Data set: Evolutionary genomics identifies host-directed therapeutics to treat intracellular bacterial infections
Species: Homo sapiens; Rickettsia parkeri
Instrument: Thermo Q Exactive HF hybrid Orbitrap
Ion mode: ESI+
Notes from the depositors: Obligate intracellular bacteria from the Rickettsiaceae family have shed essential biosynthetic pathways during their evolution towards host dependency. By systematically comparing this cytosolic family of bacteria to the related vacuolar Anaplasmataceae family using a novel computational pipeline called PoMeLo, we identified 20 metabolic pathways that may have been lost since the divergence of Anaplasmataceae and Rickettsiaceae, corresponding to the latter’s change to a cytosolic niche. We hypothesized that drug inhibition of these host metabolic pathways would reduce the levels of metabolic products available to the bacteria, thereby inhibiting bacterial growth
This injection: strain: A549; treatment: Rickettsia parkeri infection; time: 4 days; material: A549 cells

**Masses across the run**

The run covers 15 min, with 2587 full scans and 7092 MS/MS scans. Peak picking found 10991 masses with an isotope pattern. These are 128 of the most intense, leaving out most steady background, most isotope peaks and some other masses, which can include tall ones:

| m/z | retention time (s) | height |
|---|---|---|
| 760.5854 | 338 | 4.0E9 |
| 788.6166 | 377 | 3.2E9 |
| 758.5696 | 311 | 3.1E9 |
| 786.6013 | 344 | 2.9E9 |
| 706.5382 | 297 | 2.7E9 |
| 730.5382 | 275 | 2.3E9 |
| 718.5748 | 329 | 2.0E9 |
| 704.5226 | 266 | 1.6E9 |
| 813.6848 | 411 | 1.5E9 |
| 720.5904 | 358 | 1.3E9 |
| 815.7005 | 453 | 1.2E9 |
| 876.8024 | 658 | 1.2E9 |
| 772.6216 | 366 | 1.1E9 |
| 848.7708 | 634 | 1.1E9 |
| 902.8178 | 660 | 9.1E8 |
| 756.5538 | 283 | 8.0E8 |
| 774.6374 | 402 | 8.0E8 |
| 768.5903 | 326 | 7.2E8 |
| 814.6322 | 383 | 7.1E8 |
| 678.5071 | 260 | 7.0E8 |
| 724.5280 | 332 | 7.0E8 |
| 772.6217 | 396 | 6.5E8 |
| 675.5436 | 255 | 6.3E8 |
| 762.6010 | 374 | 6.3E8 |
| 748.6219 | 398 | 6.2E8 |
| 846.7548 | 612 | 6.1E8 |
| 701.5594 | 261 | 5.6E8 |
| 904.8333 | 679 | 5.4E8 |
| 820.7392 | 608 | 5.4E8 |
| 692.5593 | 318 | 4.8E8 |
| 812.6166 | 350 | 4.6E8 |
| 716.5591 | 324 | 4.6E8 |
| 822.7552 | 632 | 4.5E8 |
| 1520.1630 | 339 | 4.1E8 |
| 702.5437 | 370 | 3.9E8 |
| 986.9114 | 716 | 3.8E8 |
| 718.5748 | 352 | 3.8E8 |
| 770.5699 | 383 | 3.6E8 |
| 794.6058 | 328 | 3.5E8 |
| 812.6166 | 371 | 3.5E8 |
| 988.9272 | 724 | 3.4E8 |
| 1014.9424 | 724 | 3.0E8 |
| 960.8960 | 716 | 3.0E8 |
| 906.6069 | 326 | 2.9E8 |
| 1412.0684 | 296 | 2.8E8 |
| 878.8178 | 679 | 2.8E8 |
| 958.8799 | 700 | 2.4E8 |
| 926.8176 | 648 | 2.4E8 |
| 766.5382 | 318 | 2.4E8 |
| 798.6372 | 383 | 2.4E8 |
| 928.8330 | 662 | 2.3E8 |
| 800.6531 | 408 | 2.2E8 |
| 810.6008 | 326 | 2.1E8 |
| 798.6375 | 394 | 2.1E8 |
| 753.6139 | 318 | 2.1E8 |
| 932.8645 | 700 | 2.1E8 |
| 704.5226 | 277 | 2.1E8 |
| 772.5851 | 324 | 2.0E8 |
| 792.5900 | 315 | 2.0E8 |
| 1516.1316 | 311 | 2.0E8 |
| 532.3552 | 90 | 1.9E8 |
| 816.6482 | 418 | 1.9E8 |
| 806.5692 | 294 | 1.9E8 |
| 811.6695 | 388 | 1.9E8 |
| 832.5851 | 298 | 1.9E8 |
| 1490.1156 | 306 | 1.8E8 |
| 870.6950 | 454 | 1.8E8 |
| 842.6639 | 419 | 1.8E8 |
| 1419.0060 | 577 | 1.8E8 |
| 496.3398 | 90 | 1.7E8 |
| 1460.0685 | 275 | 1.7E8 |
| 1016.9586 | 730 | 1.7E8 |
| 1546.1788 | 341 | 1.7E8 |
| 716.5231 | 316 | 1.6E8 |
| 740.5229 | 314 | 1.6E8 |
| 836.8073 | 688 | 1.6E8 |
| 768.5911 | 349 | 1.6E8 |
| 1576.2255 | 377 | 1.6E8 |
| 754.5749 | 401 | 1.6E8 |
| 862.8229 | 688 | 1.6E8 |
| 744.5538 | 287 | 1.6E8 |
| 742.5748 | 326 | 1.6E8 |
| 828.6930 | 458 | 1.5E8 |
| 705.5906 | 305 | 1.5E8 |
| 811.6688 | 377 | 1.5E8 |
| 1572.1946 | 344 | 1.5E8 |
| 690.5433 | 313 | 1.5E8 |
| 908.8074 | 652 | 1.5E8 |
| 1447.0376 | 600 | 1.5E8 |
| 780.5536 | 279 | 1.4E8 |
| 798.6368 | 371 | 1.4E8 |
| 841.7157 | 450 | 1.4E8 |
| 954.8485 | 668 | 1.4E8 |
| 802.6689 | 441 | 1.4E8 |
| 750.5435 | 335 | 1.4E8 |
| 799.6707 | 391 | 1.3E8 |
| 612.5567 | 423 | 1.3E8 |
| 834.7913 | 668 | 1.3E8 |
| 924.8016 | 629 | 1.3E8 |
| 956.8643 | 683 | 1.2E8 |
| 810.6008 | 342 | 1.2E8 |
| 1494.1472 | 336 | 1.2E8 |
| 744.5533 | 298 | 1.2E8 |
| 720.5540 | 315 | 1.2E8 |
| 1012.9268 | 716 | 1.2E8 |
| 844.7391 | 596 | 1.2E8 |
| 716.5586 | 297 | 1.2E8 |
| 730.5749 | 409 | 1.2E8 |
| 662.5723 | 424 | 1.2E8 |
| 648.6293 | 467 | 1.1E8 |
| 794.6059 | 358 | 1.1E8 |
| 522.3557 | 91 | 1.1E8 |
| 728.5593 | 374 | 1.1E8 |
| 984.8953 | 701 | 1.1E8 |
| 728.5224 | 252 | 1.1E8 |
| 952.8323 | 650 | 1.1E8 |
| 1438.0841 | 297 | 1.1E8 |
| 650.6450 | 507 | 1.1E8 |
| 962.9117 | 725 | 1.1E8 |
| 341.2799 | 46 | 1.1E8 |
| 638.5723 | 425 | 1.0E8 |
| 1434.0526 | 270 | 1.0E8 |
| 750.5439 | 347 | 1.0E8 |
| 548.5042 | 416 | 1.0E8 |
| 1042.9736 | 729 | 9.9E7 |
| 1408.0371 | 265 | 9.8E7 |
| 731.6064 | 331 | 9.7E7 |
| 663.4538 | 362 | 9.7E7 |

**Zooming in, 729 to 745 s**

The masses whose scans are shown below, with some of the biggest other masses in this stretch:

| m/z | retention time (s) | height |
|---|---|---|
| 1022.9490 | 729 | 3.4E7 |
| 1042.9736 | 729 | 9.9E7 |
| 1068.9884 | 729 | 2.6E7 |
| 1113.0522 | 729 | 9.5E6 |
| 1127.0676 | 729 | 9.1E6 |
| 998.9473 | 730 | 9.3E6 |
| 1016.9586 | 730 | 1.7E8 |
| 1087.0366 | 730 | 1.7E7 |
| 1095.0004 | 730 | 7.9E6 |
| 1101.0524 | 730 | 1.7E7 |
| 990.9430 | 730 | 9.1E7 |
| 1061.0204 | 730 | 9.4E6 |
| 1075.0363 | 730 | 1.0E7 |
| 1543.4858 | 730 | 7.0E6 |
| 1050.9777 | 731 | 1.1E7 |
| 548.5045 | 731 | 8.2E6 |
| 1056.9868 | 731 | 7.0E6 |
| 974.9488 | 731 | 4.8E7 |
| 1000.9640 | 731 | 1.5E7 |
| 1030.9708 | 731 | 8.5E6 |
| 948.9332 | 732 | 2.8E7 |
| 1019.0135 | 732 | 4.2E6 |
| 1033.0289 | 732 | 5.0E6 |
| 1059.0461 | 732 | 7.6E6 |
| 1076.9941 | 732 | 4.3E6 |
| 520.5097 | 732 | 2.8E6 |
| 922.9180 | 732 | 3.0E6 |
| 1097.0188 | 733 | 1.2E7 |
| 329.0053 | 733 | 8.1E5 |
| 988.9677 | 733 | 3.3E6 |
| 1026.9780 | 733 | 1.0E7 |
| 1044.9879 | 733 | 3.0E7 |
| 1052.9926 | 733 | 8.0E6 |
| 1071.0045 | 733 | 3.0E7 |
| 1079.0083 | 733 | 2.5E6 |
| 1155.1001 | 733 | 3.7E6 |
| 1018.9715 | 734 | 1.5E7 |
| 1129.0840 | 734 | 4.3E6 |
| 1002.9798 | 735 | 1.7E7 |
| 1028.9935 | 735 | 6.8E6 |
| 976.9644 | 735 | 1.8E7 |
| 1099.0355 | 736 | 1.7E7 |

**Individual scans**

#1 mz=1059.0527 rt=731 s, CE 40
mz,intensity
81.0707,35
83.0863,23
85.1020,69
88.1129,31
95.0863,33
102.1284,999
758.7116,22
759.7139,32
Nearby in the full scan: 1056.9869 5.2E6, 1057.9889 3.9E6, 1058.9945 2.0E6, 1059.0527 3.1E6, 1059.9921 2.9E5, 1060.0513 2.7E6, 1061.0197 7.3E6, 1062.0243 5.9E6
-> Fragments with one fitting formula: 102.1284 C6H16N+, 85.1020 C6H13+.

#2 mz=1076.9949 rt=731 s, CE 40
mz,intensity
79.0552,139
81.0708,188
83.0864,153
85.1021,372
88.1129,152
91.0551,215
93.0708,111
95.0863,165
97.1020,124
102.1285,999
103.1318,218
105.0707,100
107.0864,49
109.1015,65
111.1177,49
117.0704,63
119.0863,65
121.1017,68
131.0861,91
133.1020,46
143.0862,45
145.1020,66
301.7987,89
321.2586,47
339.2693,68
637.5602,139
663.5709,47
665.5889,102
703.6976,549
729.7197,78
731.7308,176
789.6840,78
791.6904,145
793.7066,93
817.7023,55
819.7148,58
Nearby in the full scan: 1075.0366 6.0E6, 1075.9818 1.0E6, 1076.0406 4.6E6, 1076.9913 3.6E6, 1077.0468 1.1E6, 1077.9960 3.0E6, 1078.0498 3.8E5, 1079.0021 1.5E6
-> Fragments with one fitting formula: 145.1020 C11H13+, 131.0861 C10H11+, 121.1017 C9H13+, 119.0863 C9H11+, 117.0704 C9H9+, 109.1015 C8H13+, 105.0707 C8H9+, 102.1285 C6H16N+, 97.1020 C7H13+, 95.0863 C7H11+, 93.0708 C7H9+, 91.0551 C7H7+, 88.1129 C5H14N+, 85.1021 C6H13+, 83.0864 C6H11+, 81.0708 C6H9+, 79.0552 C6H7+. Commonly read as 91.0551 (benzyl or tropylium), though other structures fit.

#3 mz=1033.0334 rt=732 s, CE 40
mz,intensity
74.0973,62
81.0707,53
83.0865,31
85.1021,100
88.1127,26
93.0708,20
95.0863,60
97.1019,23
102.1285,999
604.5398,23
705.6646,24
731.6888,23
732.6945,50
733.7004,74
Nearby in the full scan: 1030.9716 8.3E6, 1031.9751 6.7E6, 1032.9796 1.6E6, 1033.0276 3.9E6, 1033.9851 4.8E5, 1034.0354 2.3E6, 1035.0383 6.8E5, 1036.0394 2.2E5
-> Fragments with one fitting formula: 102.1285 C6H16N+, 95.0863 C7H11+, 85.1021 C6H13+, 81.0707 C6H9+, 74.0973 C4H12N+.

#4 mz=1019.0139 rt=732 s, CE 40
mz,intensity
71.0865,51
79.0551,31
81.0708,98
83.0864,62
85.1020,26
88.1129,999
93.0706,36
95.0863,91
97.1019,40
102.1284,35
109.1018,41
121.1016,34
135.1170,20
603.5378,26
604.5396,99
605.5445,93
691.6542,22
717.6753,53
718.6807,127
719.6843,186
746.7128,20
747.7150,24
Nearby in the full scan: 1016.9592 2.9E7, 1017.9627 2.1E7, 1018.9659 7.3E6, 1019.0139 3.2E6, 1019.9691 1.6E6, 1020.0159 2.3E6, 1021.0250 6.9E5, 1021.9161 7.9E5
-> Fragments with one fitting formula: 95.0863 C7H11+, 88.1129 C5H14N+, 83.0864 C6H11+, 81.0708 C6H9+, 71.0865 C5H11+. The spectrum may be mixed.

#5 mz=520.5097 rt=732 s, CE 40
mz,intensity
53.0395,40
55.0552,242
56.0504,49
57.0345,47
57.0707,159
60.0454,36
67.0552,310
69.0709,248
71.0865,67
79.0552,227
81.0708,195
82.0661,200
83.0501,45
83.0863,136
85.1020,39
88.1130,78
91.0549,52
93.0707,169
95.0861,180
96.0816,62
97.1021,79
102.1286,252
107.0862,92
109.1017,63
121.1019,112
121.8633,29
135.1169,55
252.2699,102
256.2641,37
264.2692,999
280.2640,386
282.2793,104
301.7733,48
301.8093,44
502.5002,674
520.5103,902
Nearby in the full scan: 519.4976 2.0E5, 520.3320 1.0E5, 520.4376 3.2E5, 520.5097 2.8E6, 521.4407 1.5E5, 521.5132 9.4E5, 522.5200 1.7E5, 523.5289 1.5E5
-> Composition C34H66NO2+; not identified further. Confidence 0.99.
Annotated peaks: 53.0395: C4H5+; 55.0552: C4H7+; 56.0504: C3H6N+; 57.0345: C3H5O+; 57.0707: C4H9+; 67.0552: C5H7+; 69.0709: C5H9+; 71.0865: C5H11+; 79.0552: C6H7+; 81.0708: C6H9+; 82.0661: C5H8N+; 83.0501: C5H7O+; 83.0863: C6H11+; 88.1130: C5H14N+; 91.0549: C7H7+; 93.0707: C7H9+; 95.0861: C7H11+; 96.0816: C6H10N+; 97.1021: C7H13+; 102.1286: C6H16N+; 107.0862: C8H11+; 109.1017: C8H13+; 121.1019: C9H13+; 135.1169: C10H15+; 252.2699: C17H34N+; 502.5002: C34H64NO+ (loss of H2O); 520.5103: C34H66NO2+ precursor

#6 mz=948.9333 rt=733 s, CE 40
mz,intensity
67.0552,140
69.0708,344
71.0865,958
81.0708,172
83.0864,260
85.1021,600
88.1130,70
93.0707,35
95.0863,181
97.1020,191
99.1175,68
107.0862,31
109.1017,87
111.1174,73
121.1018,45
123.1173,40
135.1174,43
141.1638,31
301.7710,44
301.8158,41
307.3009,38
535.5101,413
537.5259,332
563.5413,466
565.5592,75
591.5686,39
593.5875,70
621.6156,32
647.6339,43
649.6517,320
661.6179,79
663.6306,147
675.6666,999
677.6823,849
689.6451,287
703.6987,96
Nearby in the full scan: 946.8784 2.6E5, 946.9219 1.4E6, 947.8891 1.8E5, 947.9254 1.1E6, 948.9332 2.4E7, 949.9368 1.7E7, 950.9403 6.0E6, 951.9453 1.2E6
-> Ion formula probably C61H122NO5+. Confidence 0.89.
Annotated peaks: 67.0552: C5H7+; 69.0708: C5H9+; 71.0865: C5H11+; 81.0708: C6H9+; 83.0864: C6H11+; 85.1021: C6H13+; 95.0863: C7H11+; 97.1020: C7H13+; 99.1175: C7H15+; 109.1017: C8H13+; 111.1174: C8H15+; 121.1018: C9H13+; 135.1174: C10H15+; 537.5259: C35H69O3+; 565.5592: C37H73O3+; 649.6517: C43H85O3+; 703.6987: C47H91O3+

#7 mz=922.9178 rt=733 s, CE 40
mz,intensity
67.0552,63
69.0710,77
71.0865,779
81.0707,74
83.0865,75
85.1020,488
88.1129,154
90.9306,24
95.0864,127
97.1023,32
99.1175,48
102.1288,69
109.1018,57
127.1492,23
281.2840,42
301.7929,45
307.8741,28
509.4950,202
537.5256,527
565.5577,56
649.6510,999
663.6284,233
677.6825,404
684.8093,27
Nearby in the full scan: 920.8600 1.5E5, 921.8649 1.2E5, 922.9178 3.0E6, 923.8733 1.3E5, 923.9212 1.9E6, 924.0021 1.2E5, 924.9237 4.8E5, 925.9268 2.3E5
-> Fragments with one fitting formula: 109.1018 C8H13+, 102.1288 C6H16N+, 95.0864 C7H11+, 88.1129 C5H14N+, 85.1020 C6H13+, 83.0865 C6H11+, 81.0707 C6H9+, 71.0865 C5H11+, 67.0552 C5H7+.

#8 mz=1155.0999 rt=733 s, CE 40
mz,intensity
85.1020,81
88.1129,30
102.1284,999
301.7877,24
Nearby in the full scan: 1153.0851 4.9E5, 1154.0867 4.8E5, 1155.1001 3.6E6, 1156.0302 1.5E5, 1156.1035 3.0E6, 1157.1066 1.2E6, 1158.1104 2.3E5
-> Ion formula probably C75H144NO6+. Confidence 0.79.
Annotated peaks: 85.1020: C6H13+

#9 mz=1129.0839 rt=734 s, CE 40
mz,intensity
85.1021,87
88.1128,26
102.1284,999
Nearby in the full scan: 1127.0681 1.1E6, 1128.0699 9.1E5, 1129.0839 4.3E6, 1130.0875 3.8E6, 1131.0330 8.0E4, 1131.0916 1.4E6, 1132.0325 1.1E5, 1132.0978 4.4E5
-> Ion formula probably C73H142NO6+. Confidence 0.83. Likely class: Glycerolipids.
Annotated peaks: 85.1021: C6H13+

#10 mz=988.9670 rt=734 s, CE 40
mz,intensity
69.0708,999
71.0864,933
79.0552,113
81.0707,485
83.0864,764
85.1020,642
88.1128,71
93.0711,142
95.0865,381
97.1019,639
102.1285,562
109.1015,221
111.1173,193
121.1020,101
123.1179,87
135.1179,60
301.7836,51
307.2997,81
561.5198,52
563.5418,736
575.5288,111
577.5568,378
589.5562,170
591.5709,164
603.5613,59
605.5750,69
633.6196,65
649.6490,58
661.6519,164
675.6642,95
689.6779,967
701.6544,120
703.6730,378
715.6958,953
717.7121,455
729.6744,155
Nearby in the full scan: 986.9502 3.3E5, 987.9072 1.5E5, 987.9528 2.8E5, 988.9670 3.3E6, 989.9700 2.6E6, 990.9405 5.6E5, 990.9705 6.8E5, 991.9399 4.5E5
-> Ion formula probably C64H126NO5+. Confidence 0.50.
Annotated peaks: 69.0708: C5H9+; 71.0864: C5H11+; 79.0552: C6H7+; 81.0707: C6H9+; 83.0864: C6H11+; 85.1020: C6H13+; 93.0711: C7H9+; 95.0865: C7H11+; 97.1019: C7H13+; 109.1015: C8H13+; 111.1173: C8H15+; 121.1020: C9H13+; 123.1179: C9H15+; 135.1179: C10H15+; 563.5418: C37H71O3+; 661.6519: C44H85O3+

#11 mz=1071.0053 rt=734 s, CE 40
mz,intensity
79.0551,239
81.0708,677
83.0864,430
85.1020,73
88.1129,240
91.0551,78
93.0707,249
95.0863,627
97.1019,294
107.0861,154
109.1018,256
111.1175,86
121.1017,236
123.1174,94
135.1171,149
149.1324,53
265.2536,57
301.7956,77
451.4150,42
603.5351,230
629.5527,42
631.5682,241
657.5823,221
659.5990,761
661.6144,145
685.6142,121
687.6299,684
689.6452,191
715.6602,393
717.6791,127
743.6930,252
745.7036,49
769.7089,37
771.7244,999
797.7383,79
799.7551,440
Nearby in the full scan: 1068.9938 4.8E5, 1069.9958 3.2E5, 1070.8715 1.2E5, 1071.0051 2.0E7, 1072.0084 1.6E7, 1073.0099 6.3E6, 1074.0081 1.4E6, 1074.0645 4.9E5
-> Composition C69H132NO6+; not identified further.

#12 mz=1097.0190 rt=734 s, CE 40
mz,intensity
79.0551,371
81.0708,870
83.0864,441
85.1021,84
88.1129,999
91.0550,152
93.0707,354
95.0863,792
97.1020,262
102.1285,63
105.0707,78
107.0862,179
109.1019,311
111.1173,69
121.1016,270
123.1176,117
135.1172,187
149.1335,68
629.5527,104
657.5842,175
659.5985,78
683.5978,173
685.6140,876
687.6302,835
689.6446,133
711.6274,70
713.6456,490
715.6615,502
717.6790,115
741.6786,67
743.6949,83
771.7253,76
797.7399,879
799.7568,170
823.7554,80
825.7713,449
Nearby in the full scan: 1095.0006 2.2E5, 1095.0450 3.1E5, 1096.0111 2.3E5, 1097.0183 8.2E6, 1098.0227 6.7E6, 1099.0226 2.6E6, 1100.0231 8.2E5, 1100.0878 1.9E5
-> Ion formula probably C69H135NNaO6+. Another ion of the same compound would help confirm this. Confidence 0.69.
Annotated peaks: 79.0551: C6H7+; 81.0708: C6H9+; 83.0864: C6H11+; 85.1021: C6H13+; 88.1129: C5H14N+; 91.0550: C7H7+; 93.0707: C7H9+; 95.0863: C7H11+; 97.1020: C7H13+; 102.1285: C6H16N+; 105.0707: C8H9+; 107.0862: C8H11+; 109.1019: C8H13+; 111.1173: C8H15+; 121.1016: C9H13+; 123.1176: C9H15+; 135.1172: C10H15+; 149.1335: C11H17+; 629.5527: C39H74NaO4+; 657.5842: C41H78NaO4+; 659.5985: C41H80NaO4+; 683.5978: C43H80NaO4+; 685.6140: C43H82NaO4+; 687.6302: C43H84NaO4+; 689.6446: C43H86NaO4+; 713.6456: C45H86NaO4+; 715.6615: C45H88NaO4+; 741.6786: C47H90NaO4+; 797.7399: C51H98NaO4+; 823.7554: C53H100NaO4+; 825.7713: C53H102NaO4+

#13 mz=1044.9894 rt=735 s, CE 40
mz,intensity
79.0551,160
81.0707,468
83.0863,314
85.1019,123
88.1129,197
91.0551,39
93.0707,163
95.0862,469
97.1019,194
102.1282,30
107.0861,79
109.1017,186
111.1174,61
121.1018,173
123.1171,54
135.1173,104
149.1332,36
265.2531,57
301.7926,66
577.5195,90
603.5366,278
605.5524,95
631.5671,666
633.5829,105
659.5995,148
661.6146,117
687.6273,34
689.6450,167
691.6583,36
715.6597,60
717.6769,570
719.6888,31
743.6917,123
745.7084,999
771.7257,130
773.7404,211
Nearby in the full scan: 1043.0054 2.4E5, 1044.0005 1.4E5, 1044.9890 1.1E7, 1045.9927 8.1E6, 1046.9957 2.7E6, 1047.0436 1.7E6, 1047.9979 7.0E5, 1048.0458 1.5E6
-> Composition C67H130NO6+; not identified further. Confidence 0.98. Likely class: Glycerolipids.
Annotated peaks: 79.0551: C6H7+; 81.0707: C6H9+; 83.0863: C6H11+; 85.1019: C6H13+; 93.0707: C7H9+; 95.0862: C7H11+; 97.1019: C7H13+; 107.0861: C8H11+; 109.1017: C8H13+; 111.1174: C8H15+; 121.1018: C9H13+; 123.1171: C9H15+; 135.1173: C10H15+; 603.5366: C39H71O4+; 605.5524: C39H73O4+; 659.5995: C43H79O4+; 771.7257: C51H95O4+

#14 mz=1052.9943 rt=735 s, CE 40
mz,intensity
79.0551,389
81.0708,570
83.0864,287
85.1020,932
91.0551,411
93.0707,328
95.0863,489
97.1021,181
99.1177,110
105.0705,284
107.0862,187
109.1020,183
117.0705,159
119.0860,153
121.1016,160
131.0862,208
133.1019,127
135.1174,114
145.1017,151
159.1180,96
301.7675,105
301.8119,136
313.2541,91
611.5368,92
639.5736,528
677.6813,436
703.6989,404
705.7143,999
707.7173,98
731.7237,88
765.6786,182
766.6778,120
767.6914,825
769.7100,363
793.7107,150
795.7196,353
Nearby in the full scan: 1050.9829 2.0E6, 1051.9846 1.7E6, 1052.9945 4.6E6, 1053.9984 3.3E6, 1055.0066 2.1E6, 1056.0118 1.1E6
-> C69H130NO5+; most likely C69H126O5 as [M+NH4]+. No structure assigned. Confidence 0.71.
Annotated peaks: 79.0551: C6H7+; 81.0708: C6H9+; 83.0864: C6H11+; 85.1020: C6H13+; 91.0551: C7H7+; 93.0707: C7H9+; 95.0863: C7H11+; 97.1021: C7H13+; 99.1177: C7H15+; 105.0705: C8H9+; 107.0862: C8H11+; 109.1020: C8H13+; 117.0705: C9H9+; 119.0860: C9H11+; 121.1016: C9H13+; 131.0862: C10H11+; 133.1019: C10H13+; 135.1174: C10H15+; 145.1017: C11H13+; 159.1180: C12H15+; 313.2541: C22H33O+; 639.5736: C43H75O3+; 703.6989: C47H91O3+; 705.7143: C47H93O3+; 769.7100: C51H93O4+

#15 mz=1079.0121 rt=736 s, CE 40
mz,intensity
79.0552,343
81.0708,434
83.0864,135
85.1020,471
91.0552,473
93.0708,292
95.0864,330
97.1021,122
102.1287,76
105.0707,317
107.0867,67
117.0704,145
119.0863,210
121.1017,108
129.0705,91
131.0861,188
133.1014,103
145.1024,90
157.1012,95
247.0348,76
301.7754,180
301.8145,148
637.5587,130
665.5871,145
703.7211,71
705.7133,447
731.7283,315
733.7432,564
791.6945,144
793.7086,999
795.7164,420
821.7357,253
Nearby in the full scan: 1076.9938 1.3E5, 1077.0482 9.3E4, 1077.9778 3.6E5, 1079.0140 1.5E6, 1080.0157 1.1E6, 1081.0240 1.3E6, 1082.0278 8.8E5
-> Ion formula probably C69H133NNaO5+. Another ion of the same compound would help confirm this. Confidence 0.59.
Annotated peaks: 79.0552: C6H7+; 81.0708: C6H9+; 83.0864: C6H11+; 85.1020: C6H13+; 91.0552: C7H7+; 93.0708: C7H9+; 95.0864: C7H11+; 97.1021: C7H13+; 102.1287: C6H16N+; 105.0707: C8H9+; 107.0867: C8H11+; 117.0704: C9H9+; 119.0863: C9H11+; 121.1017: C9H13+; 129.0705: C10H9+; 131.0861: C10H11+; 133.1014: C10H13+; 145.1024: C11H13+; 157.1012: C12H13+; 637.5587: C41H74NaO3+; 665.5871: C43H78NaO3+; 731.7283: C47H96NaO3+; 793.7086: C51H94NaO4+

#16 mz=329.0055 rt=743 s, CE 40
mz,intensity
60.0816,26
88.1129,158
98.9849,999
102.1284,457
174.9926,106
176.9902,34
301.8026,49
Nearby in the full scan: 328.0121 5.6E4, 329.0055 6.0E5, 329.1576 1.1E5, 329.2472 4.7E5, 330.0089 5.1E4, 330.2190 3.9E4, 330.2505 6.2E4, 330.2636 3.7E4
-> Ion formula probably C9H19Cl3O4P+. The selected precursor is its M+2 isotope peak. The spectrum may be mixed.

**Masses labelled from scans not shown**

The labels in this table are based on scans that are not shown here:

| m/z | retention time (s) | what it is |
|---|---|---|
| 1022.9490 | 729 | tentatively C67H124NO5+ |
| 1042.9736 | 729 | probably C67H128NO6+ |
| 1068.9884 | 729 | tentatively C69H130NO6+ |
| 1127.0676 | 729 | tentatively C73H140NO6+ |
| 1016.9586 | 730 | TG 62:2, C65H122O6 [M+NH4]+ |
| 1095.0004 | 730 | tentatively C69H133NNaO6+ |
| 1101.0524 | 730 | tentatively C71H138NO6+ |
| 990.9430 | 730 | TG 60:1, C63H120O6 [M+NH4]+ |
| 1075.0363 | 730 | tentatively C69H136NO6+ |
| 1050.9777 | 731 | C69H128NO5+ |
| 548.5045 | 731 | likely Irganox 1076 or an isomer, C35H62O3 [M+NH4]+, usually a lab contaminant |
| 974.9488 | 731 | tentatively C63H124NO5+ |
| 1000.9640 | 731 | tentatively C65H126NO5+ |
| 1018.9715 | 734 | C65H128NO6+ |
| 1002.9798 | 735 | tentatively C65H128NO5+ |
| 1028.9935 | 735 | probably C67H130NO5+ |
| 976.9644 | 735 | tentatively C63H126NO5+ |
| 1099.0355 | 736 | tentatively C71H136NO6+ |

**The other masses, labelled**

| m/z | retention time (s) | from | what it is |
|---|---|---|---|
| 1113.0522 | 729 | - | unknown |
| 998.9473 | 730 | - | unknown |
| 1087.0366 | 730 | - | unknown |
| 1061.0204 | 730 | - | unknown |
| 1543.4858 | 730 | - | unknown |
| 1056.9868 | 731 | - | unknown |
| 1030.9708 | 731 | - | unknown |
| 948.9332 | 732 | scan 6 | tentatively C61H122NO5+ |
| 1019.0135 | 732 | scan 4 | unknown |
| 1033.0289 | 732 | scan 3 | unknown |
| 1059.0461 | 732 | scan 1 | unknown |
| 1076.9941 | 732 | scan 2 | unknown |
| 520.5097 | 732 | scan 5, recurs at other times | C34H66NO2+ (perhaps background, or a peak's tail) |
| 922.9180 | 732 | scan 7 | unknown |
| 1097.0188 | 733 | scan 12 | tentatively C69H135NNaO6+ |
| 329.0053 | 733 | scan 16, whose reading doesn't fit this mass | unknown |
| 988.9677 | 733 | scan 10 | tentatively C64H126NO5+ |
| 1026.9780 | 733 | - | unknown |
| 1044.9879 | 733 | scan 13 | C67H130NO6+ |
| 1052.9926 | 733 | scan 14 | probably C69H126O5 [M+NH4]+ |
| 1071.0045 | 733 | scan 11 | probably C69H132NO6+ |
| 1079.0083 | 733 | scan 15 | tentatively C69H133NNaO5+ |
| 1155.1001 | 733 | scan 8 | tentatively C75H144NO6+ |
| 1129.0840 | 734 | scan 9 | tentatively C73H142NO6+ |